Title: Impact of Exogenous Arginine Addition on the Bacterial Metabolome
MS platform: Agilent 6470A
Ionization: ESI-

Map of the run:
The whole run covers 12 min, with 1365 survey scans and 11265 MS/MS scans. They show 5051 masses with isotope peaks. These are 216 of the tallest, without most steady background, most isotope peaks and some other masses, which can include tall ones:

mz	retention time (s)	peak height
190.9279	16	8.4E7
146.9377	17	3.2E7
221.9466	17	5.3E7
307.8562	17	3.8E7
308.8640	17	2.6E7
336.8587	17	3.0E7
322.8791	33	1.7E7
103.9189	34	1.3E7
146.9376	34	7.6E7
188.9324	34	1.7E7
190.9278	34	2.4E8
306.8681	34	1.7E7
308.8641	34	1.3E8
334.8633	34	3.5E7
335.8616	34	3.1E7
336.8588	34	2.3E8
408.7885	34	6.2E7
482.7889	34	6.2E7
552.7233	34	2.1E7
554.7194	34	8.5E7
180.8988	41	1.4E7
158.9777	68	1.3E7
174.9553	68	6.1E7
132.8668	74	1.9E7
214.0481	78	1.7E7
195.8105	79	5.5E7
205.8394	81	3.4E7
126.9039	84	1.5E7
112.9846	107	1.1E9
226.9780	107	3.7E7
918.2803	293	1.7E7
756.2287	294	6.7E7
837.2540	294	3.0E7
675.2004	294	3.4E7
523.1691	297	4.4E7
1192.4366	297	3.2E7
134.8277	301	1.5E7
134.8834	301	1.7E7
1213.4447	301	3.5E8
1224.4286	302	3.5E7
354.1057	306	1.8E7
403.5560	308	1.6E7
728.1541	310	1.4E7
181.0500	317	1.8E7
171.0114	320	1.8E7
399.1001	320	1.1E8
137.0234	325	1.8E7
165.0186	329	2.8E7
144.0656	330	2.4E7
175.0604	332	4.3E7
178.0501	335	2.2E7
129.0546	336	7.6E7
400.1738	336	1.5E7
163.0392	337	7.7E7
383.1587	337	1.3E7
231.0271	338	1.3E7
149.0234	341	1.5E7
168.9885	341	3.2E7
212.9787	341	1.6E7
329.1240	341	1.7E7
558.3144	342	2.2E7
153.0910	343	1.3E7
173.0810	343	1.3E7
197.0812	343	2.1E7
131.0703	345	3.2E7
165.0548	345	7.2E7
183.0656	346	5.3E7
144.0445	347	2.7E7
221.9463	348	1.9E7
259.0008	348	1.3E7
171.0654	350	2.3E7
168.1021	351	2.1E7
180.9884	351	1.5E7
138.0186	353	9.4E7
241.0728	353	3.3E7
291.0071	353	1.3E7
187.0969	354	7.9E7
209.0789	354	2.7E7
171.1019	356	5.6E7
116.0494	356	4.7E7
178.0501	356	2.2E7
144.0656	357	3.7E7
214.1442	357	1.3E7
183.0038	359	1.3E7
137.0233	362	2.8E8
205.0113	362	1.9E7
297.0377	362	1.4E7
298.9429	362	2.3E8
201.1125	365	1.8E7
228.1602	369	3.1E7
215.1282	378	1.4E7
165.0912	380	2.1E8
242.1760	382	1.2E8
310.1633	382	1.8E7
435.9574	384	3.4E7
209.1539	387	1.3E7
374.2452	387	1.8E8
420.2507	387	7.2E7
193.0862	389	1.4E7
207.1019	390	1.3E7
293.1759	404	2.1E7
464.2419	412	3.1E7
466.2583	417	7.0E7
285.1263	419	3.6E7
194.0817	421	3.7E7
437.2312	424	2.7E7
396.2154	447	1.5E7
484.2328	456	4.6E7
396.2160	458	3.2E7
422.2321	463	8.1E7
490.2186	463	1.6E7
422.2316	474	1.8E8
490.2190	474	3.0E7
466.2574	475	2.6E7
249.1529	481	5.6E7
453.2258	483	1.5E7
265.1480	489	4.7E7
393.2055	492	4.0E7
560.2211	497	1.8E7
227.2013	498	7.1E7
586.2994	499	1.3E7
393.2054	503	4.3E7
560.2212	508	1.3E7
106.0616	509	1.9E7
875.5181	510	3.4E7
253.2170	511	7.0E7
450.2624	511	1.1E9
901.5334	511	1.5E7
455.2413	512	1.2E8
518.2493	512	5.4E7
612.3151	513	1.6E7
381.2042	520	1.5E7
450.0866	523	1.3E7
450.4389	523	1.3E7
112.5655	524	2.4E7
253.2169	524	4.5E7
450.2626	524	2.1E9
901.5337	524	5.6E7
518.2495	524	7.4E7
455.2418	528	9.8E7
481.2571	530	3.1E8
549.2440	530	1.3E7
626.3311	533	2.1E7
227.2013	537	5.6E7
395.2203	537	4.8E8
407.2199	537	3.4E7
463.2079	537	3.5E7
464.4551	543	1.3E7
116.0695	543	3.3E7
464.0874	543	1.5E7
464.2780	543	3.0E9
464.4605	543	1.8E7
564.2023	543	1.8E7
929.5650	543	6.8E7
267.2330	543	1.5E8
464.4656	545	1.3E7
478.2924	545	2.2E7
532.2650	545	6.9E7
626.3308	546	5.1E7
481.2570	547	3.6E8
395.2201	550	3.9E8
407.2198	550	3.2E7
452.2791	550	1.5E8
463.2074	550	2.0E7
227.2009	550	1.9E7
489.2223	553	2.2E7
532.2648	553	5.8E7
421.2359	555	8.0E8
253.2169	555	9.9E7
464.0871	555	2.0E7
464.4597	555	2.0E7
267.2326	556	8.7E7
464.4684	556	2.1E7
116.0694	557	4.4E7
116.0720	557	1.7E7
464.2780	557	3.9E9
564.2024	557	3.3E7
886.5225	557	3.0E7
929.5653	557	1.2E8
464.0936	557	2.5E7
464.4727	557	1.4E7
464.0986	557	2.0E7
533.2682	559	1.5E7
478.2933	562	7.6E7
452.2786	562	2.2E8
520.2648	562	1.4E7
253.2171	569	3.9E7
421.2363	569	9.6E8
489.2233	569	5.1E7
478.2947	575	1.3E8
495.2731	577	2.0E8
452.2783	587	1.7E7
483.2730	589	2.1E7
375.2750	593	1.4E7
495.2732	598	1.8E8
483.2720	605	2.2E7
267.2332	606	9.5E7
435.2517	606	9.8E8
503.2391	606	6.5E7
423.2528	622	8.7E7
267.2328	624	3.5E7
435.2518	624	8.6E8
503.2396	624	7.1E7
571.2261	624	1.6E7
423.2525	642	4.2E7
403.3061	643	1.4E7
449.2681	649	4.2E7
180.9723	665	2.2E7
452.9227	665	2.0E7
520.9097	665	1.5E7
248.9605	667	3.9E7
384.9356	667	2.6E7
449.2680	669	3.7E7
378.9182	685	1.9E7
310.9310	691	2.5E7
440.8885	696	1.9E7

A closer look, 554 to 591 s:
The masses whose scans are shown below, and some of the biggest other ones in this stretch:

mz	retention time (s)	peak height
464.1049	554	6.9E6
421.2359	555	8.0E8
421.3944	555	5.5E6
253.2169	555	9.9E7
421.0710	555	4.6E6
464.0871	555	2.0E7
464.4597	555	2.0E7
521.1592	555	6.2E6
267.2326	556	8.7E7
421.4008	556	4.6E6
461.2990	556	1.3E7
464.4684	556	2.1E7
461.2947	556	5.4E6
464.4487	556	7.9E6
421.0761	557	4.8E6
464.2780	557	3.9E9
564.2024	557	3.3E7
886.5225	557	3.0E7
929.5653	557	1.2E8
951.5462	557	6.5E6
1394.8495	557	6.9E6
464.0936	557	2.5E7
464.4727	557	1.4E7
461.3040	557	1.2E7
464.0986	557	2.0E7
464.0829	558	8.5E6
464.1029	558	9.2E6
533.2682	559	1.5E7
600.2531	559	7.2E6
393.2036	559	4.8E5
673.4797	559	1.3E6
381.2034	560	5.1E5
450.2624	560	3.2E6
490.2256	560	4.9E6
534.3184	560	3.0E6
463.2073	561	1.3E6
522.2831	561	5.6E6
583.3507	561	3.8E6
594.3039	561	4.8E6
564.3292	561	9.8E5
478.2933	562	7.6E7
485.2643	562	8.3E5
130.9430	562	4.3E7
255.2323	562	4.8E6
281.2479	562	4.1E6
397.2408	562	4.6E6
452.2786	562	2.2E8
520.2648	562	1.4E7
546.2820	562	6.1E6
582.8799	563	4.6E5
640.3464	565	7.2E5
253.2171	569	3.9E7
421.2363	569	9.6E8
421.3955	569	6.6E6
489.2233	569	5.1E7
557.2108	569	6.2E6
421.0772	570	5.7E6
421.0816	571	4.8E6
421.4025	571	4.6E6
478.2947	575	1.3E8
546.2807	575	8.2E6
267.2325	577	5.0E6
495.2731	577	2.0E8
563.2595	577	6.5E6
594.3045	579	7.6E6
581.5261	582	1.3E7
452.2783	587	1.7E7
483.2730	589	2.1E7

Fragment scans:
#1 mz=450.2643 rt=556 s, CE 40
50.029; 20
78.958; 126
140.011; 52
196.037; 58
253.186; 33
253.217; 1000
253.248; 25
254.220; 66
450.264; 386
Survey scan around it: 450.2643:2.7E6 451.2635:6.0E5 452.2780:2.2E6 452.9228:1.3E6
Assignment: lysophosphatidylethanolamine; LPE 16:1; C21H42NO7P; [M-H]-.
Peaks:
  m/z 78.958 O3P-
  m/z 140.011 C2H7NO4P-
  m/z 196.037 C5H11NO5P-
  m/z 253.217 C16H29O2- (C5H12NO5P lost)
  m/z 450.264 precursor

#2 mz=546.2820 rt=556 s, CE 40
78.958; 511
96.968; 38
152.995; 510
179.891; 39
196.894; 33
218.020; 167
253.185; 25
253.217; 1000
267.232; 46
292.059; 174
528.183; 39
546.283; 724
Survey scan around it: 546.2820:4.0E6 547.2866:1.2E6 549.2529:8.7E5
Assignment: A weak lead: LPE 18:1, C23H46NO7P, [M-H+HCOONa]-. This ion alone may not settle the call. Estimated probability 0.50.
Peaks:
  m/z 78.958 O3P-
  m/z 253.217 C16H29O2-
  m/z 267.232 C17H31O2-
  m/z 546.283 precursor

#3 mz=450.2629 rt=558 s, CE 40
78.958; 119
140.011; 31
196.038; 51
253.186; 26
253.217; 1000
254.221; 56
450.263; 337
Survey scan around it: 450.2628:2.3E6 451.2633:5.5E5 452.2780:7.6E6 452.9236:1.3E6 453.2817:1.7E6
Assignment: [M-H]- of LPE 16:1, C21H42NO7P (rule-based lipid annotation).
Peaks:
  m/z 78.958 O3P-
  m/z 196.038 C5H11NO5P-
  m/z 253.217 C16H29O2- (C5H12NO5P lost)
  m/z 450.263 precursor

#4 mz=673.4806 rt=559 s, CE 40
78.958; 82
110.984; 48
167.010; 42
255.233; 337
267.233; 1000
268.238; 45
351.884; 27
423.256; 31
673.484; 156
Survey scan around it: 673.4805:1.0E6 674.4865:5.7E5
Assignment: Ion C37H70O8P-, likely [M-H]- of C37H71O8P; structure open. Estimated probability 0.99. Class: Glycerophospholipids.
Possible structures for C37H71O8P [M-H]- (probability):
  0.16 CCCCCCCC=CCCCCCCCC(=O)OC(COC(=O)CCCCCCCCCCCCCCC)COP(=O)(O)OC
  0.84 something else
Peaks:
  m/z 78.958 O3P-
  m/z 110.984 CH4O4P-
  m/z 167.010 C4H8O5P-
  m/z 255.233 C16H31O2-
  m/z 267.233 C17H31O2-
  m/z 673.484 precursor

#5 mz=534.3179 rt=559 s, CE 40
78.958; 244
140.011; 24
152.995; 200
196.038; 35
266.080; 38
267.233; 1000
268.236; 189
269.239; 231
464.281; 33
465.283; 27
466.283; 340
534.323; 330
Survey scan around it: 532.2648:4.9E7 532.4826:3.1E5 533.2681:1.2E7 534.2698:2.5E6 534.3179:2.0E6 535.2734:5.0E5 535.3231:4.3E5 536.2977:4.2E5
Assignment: Ion C26H49NO8P-, likely [M-H]- of C26H50NO8P; structure open. Estimated probability 0.97. Class: Glycerophospholipids. The spectrum may be mixed.
Possible structures for C26H50NO8P [M-H]- (probability):
  0.21 CCCCCCCC=CCCCCCCCC(=O)OCC(O)COP(=O)(O)OCCNC(=O)CCC
  0.79 something else
Peaks:
  m/z 78.958 O3P-
  m/z 152.995 C3H6O5P-
  m/z 267.233 C17H31O2-
  m/z 534.323 precursor

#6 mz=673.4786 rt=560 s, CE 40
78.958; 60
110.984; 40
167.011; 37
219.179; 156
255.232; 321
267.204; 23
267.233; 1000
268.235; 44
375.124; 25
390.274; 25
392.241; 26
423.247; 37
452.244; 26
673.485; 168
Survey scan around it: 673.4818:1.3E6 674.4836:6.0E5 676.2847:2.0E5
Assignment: Ion C37H70O8P-, likely [M-H]- of C37H71O8P; structure open. Estimated probability 0.97. Class: Glycerophospholipids.
Possible structures for C37H71O8P [M-H]- (probability):
  0.16 CCCCCCCC=CCCCCCCCC(=O)OC(COC(=O)CCCCCCCCCCCCCCC)COP(=O)(O)OC
  0.84 something else
Peaks:
  m/z 78.958 O3P-
  m/z 110.984 CH4O4P-
  m/z 255.232 C16H31O2-
  m/z 267.233 C17H31O2-
  m/z 673.485 precursor

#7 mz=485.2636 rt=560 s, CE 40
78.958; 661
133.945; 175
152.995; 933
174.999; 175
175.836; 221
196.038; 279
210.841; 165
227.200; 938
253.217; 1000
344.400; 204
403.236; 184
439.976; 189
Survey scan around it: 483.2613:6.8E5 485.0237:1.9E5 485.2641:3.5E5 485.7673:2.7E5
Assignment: Tentative composition C23H43NaO7P-. This ion alone may not settle the call. Estimated probability 0.71. The spectrum may be mixed.
Peaks:
  m/z 78.958 O3P-
  m/z 227.200 C14H27O2-
  m/z 253.217 C16H29O2-

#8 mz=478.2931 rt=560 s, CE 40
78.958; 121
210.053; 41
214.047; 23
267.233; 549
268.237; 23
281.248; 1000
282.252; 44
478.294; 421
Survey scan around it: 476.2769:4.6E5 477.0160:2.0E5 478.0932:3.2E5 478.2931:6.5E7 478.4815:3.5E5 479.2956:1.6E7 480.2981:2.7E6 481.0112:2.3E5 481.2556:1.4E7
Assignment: Appears at about the same time as scan 2, and the two masses fit one molecule, C23H46NO7P, as [M-H+HCOONa]- there and [M-H]- here. Fragments are those of a lysophosphatidylethanolamine. Mass fits LPE 18:1, C23H46NO7P, as [M-H]-. The chain is known only by its carbons and double bonds.
Peaks:
  m/z 78.958 O3P-
  m/z 210.053 C6H13NO5P-
  m/z 267.233 C17H31O2-
  m/z 281.248 C18H33O2- (C5H12NO5P lost)
  m/z 478.294 precursor

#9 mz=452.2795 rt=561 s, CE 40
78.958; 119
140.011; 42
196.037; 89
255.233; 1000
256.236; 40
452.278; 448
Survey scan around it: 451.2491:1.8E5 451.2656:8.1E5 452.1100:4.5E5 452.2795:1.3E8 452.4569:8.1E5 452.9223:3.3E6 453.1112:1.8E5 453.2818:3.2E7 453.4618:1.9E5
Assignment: [M-H]- of LPE 16:0, C21H44NO7P (rule-based lipid annotation).
Peaks:
  m/z 78.958 O3P-
  m/z 140.011 C2H7NO4P-
  m/z 196.037 C5H11NO5P-
  m/z 255.233 C16H31O2- (C5H12NO5P lost)
  m/z 452.278 precursor

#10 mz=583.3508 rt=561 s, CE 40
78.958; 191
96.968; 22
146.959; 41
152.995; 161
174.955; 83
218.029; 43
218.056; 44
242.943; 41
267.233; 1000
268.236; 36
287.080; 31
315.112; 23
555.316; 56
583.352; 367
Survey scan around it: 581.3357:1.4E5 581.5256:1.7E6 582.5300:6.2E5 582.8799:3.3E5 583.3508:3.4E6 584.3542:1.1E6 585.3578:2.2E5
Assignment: Ranked ion formulas (unconfirmed): C30H52N2O7P- 0.13.

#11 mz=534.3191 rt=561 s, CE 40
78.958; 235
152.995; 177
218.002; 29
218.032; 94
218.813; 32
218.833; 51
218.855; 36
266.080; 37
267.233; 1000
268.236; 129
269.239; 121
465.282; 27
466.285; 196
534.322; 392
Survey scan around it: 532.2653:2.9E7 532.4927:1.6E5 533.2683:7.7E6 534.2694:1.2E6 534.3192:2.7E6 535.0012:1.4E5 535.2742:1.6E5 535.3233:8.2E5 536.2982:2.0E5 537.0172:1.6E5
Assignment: Ion C26H49NO8P-, likely [M-H]- of C26H50NO8P; structure open. Estimated probability 0.96. Class: Glycerophospholipids.
Possible structures for C26H50NO8P [M-H]- (probability):
  0.21 CCCCCCCC=CCCCCCCCC(=O)OCC(O)COP(=O)(O)OCCNC(=O)CCC
  0.79 something else
Peaks:
  m/z 78.958 O3P-
  m/z 152.995 C3H6O5P-
  m/z 267.233 C17H31O2-
  m/z 534.322 precursor

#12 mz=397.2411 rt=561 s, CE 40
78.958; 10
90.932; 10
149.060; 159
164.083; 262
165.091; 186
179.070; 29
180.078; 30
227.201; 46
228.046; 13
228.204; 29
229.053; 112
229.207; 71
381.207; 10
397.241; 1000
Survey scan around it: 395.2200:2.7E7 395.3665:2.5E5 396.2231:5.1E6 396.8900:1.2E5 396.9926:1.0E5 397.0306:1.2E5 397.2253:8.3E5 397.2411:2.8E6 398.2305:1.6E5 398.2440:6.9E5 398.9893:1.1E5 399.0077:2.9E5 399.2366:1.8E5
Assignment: Ion C22H37O4S-, likely [M-H]- of C22H38O4S; structure open. Estimated probability 0.88.
Peaks:
  m/z 149.060 C9H9O2-
  m/z 165.091 C10H13O2-
  m/z 179.070 C10H11O3-
  m/z 227.201 C14H27O2- (C8H10O2S lost)
  m/z 229.053 C10H13O4S- (C12H24 lost)
  m/z 397.241 precursor

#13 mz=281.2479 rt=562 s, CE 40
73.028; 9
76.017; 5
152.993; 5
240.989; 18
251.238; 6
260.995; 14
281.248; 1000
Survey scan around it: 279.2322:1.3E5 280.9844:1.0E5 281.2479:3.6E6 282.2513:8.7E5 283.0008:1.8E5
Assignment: Elutes with scan 8, which has this ion among its fragments, so it may be a piece broken off in the ion source. From this scan alone: Ion C18H33O2-, likely [M-H]- of C18H34O2; structure open.

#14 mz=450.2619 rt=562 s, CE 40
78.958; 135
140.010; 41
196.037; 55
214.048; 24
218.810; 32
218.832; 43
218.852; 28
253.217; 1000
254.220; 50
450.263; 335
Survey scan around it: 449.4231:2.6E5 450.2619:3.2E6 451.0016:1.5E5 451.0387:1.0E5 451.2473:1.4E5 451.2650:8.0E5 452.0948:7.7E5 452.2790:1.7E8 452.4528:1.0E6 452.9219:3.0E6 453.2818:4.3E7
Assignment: Lipid: LPE 16:1 (C21H42NO7P, [M-H]-).
Peaks:
  m/z 78.958 O3P-
  m/z 140.010 C2H7NO4P-
  m/z 196.037 C5H11NO5P-
  m/z 253.217 C16H29O2- (C5H12NO5P lost)
  m/z 450.263 precursor

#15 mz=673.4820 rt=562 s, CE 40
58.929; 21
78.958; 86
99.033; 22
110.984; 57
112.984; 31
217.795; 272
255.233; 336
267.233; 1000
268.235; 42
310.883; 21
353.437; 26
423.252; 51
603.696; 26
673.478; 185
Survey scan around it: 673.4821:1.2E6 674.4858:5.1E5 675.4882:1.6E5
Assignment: Ion C37H70O8P-, likely [M-H]- of C37H71O8P; structure open. Estimated probability 0.97. Class: Glycerophospholipids.
Possible structures for C37H71O8P [M-H]- (probability):
  0.16 CCCCCCCC=CCCCCCCCC(=O)OC(COC(=O)CCCCCCCCCCCCCCC)COP(=O)(O)OC
  0.84 something else
Peaks:
  m/z 78.958 O3P-
  m/z 110.984 CH4O4P-
  m/z 255.233 C16H31O2-
  m/z 267.233 C17H31O2-
  m/z 423.252 C20H40O7P-
  m/z 673.478 precursor

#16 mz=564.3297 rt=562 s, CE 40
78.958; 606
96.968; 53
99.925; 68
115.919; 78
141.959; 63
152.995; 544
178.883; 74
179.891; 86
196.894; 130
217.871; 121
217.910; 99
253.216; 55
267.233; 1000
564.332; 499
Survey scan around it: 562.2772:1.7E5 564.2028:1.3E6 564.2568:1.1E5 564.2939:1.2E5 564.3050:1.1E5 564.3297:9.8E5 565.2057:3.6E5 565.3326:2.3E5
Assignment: Likely the lipid LPS 21:1 (C27H52NO9P, [M-H]-). Estimated probability 0.78. The spectrum may be mixed.
Peaks:
  m/z 78.958 O3P-
  m/z 96.968 H2O4P-
  m/z 152.995 C3H6O5P-
  m/z 253.216 C16H29O2-
  m/z 267.233 C17H31O2-
  m/z 564.332 precursor

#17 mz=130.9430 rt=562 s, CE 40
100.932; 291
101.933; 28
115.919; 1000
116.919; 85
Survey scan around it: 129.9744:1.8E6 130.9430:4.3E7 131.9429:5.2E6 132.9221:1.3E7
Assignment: Likely inorganic or metal-containing ion. Estimated probability 0.80.

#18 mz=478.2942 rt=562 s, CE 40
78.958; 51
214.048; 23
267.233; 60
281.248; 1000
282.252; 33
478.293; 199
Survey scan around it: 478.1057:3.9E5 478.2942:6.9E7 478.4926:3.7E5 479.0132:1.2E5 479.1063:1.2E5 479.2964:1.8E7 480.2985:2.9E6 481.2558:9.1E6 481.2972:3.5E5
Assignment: Appears at about the same time as scan 2, and together they fit one molecule, C23H46NO7P, as [M-H+HCOONa]- there and [M-H]- here. [M-H]- of LPE 18:1, C23H46NO7P (rule-based lipid annotation).
Peaks:
  m/z 78.958 O3P-
  m/z 267.233 C17H31O2-
  m/z 281.248 C18H33O2- (C5H12NO5P lost)
  m/z 478.293 precursor

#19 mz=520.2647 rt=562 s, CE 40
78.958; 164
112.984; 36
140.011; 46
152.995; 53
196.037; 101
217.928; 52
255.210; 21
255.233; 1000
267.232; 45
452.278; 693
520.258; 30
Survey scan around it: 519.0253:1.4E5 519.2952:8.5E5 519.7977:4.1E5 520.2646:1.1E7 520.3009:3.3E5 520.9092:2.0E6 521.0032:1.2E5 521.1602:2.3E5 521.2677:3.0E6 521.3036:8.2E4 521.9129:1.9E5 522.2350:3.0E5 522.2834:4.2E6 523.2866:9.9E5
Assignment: Appears at about the same time as scan 9, and together they fit one molecule, C21H44NO7P, as [M-H]- there and [M-H+HCOONa]- here. Likely the lipid LPE 16:0 (C21H44NO7P, [M-H+HCOONa]-). This ion alone may not settle the call. Estimated probability 0.72.
Peaks:
  m/z 78.958 O3P-
  m/z 255.233 C16H31O2-
  m/z 267.232 C17H31O2-
  m/z 452.278 C21H43NO7P- (CHNaO2 lost)
  m/z 520.258 precursor

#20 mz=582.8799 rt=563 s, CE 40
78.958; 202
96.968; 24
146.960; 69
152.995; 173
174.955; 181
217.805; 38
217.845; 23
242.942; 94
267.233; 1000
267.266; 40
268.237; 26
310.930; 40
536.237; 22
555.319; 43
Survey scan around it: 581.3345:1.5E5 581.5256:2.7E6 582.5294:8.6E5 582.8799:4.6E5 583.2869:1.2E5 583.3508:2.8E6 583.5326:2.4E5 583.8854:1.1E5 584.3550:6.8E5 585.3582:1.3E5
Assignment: Likely inorganic or metal-containing ion. Estimated probability 0.80. The spectrum may be mixed.

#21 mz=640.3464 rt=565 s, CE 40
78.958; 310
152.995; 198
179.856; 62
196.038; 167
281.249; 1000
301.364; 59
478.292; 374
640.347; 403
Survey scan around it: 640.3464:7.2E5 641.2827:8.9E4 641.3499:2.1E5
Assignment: Ranked ion formulas (unconfirmed): C29H55NO12P- 0.50. Top candidate: [M-H]- of C29H56NO12P. If C29H55NO12P-: fragments: 478.292 C23H45NO7P-, 281.249 C18H33O2-, 196.038 C5H11NO5P-, 152.995 C3H6O5P-, 78.958 O3P-. Mass differences fit C6H10O5 to 478.292.

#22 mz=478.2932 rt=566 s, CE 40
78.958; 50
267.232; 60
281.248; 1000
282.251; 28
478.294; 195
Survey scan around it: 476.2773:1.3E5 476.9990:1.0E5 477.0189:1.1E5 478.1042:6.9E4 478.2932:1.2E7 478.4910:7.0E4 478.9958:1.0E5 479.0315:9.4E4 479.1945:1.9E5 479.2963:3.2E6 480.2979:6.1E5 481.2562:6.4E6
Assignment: Appears at about the same time as scan 2, and together they fit one molecule, C23H46NO7P, as [M-H+HCOONa]- there and [M-H]- here. lysophosphatidylethanolamine; LPE 18:1; C23H46NO7P; [M-H]-.
Peaks:
  m/z 78.958 O3P-
  m/z 267.232 C17H31O2-
  m/z 281.248 C18H33O2- (C5H12NO5P lost)
  m/z 478.294 precursor

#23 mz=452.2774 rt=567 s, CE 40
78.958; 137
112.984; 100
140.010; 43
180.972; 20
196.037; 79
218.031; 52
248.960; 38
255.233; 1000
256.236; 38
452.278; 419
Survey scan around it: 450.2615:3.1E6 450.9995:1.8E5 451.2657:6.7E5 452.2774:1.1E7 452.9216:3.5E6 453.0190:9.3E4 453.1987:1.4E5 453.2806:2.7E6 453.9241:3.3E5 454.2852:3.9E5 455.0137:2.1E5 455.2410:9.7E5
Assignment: Level 3: LPE 16:0 | C21H44NO7P | [M-H]-. The spectrum gives chain length, not branching or attachment site.
Peaks:
  m/z 78.958 O3P-
  m/z 140.010 C2H7NO4P-
  m/z 196.037 C5H11NO5P-
  m/z 255.233 C16H31O2- (C5H12NO5P lost)
  m/z 452.278 precursor

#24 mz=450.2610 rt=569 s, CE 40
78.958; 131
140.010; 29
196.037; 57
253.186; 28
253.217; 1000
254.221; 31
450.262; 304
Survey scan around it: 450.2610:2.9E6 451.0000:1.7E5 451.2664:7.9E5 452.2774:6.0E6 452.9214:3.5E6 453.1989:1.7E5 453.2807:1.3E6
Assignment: LPE 16:1, C21H42NO7P, [M-H]-; lysophosphatidylethanolamine by its class-specific fragments. The chain is known only by its carbons and double bonds.
Peaks:
  m/z 78.958 O3P-
  m/z 196.037 C5H11NO5P-
  m/z 253.217 C16H29O2- (C5H12NO5P lost)
  m/z 450.262 precursor

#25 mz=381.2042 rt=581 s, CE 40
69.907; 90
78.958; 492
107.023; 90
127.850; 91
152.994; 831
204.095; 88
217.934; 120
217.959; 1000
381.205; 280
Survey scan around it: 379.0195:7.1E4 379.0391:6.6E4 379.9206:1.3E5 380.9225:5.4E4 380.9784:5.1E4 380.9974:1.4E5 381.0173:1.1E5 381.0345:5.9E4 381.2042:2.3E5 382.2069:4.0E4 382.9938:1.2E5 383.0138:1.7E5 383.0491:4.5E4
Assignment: Tentative composition C17H34O7P-. Estimated probability 0.65. The spectrum may be mixed.
Peaks:
  m/z 78.958 O3P-
  m/z 152.994 C3H6O5P-
  m/z 381.205 precursor

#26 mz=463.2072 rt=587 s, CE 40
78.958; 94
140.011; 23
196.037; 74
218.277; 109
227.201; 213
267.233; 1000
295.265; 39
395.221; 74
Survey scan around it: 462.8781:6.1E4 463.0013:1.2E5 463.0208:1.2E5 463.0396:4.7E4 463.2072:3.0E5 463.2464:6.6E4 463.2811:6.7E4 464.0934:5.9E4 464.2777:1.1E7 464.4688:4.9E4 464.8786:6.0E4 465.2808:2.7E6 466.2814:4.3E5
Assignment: Ion C19H37NaO9P-, likely [M-H+HCOONa]- of C18H37O7P; structure open. Estimated probability 0.83. Class: Glycerophospholipids. This ion alone may not settle the call. The spectrum may be mixed.
Peaks:
  m/z 78.958 O3P-
  m/z 227.201 C14H27O2-
  m/z 267.233 C17H31O2- (C2H6NaO7P lost)
  m/z 395.221 C18H36O7P- (CHNaO2 lost)

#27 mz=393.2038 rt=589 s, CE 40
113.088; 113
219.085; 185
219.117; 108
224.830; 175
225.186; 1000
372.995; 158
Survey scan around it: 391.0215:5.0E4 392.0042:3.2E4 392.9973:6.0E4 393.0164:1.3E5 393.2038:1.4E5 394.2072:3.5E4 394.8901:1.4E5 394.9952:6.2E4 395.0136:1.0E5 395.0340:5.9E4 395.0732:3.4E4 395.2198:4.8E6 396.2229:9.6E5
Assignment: Ranked ion formulas (unconfirmed): C20H29N2O6- 0.11. The spectrum may be mixed.

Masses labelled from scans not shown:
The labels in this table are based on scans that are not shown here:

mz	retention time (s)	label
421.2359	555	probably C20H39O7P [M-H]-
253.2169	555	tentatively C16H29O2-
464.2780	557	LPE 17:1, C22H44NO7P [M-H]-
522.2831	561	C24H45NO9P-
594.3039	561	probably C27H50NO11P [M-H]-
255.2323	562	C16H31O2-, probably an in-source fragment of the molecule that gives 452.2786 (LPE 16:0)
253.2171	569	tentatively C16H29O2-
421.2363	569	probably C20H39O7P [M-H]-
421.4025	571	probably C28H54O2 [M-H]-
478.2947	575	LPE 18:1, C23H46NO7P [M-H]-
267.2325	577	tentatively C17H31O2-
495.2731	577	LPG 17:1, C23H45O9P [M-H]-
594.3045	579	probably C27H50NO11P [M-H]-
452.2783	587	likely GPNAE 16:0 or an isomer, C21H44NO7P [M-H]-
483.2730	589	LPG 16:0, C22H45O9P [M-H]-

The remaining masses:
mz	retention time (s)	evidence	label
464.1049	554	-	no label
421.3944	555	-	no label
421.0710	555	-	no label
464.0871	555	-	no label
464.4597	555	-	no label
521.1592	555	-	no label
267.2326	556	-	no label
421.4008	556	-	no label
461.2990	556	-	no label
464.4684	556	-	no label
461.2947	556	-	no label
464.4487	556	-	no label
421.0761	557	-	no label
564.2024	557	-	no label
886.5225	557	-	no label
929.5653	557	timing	probably [2M-H]- of the molecule that gives 464.2780 (LPE 17:1)
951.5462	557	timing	probably [2M+Na-2H]- of the molecule that gives 464.2780 (LPE 17:1)
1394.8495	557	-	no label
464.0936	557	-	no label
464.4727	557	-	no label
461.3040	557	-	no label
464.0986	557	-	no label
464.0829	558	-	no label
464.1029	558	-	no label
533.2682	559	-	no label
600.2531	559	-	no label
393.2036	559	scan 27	no label
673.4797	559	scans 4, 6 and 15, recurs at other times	probably C37H71O8P [M-H]- (perhaps background, or a peak's tail)
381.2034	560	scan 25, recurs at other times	tentatively C17H34O7P- (the spectrum may be mixed) (perhaps background, or a peak's tail)
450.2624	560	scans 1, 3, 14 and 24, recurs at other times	LPE 16:1, C21H42NO7P [M-H]- (perhaps background, or a peak's tail)
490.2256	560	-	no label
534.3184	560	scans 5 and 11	probably C26H50NO8P [M-H]- (the spectrum may be mixed)
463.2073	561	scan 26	probably C18H37O7P [M-H+HCOONa]- (the spectrum may be mixed)
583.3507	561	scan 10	no label
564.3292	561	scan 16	likely LPS 21:1, C27H52NO9P [M-H]- (the spectrum may be mixed)
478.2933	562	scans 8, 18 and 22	LPE 18:1, C23H46NO7P [M-H]-
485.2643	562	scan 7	tentatively C23H43NaO7P- (the spectrum may be mixed)
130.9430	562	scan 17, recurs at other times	probably an inorganic or metal-containing ion (perhaps background, or a peak's tail)
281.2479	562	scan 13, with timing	C18H33O2-, probably an in-source fragment of the molecule that gives 478.2933 (LPE 18:1)
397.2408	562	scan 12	probably C22H38O4S [M-H]-
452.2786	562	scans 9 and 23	LPE 16:0, C21H44NO7P [M-H]-
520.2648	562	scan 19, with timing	probably [M-H+HCOONa]- of the molecule that gives 452.2786 (LPE 16:0)
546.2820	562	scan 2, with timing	probably [M-H+HCOONa]- of the molecule that gives 478.2933 (LPE 18:1)
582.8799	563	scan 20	probably an inorganic or metal-containing ion
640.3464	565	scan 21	no label
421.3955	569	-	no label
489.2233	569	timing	probably [M-H+HCOONa]- of the molecule that gives 421.2363 (C20H39O7P)
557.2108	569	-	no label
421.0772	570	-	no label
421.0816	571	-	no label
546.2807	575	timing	probably [M-H+HCOONa]- of the molecule that gives 478.2947 (LPE 18:1)
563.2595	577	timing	probably [M-H+HCOONa]- of the molecule that gives 495.2731 (LPG 17:1)
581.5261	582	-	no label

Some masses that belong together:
- At 557 s, 3 masses probably come from one molecule, LPE 17:1 (C22H44NO7P): 464.2780 [M-H]-, 929.5653 [2M-H]- and 951.5462 [2M+Na-2H]-.
- At 562 s, 3 masses probably come from one molecule, LPE 18:1 (C23H46NO7P): 478.2933 [M-H]-, 546.2820 [M-H+HCOONa]- and 281.2479 fragment.
- At 562 s, 3 masses probably come from one molecule, LPE 16:0 (C21H44NO7P): 452.2786 [M-H]-, 520.2648 [M-H+HCOONa]- and 255.2323 fragment.
- At 569 s, 2 masses probably come from one molecule, C20H39O7P: 421.2363 [M-H]- and 489.2233 [M-H+HCOONa]-.
- At 575 s, 2 masses probably come from one molecule, LPE 18:1 (C23H46NO7P): 478.2947 [M-H]- and 546.2807 [M-H+HCOONa]-.
- At 577 s, 2 masses probably come from one molecule, LPG 17:1 (C23H45O9P): 495.2731 [M-H]- and 563.2595 [M-H+HCOONa]-.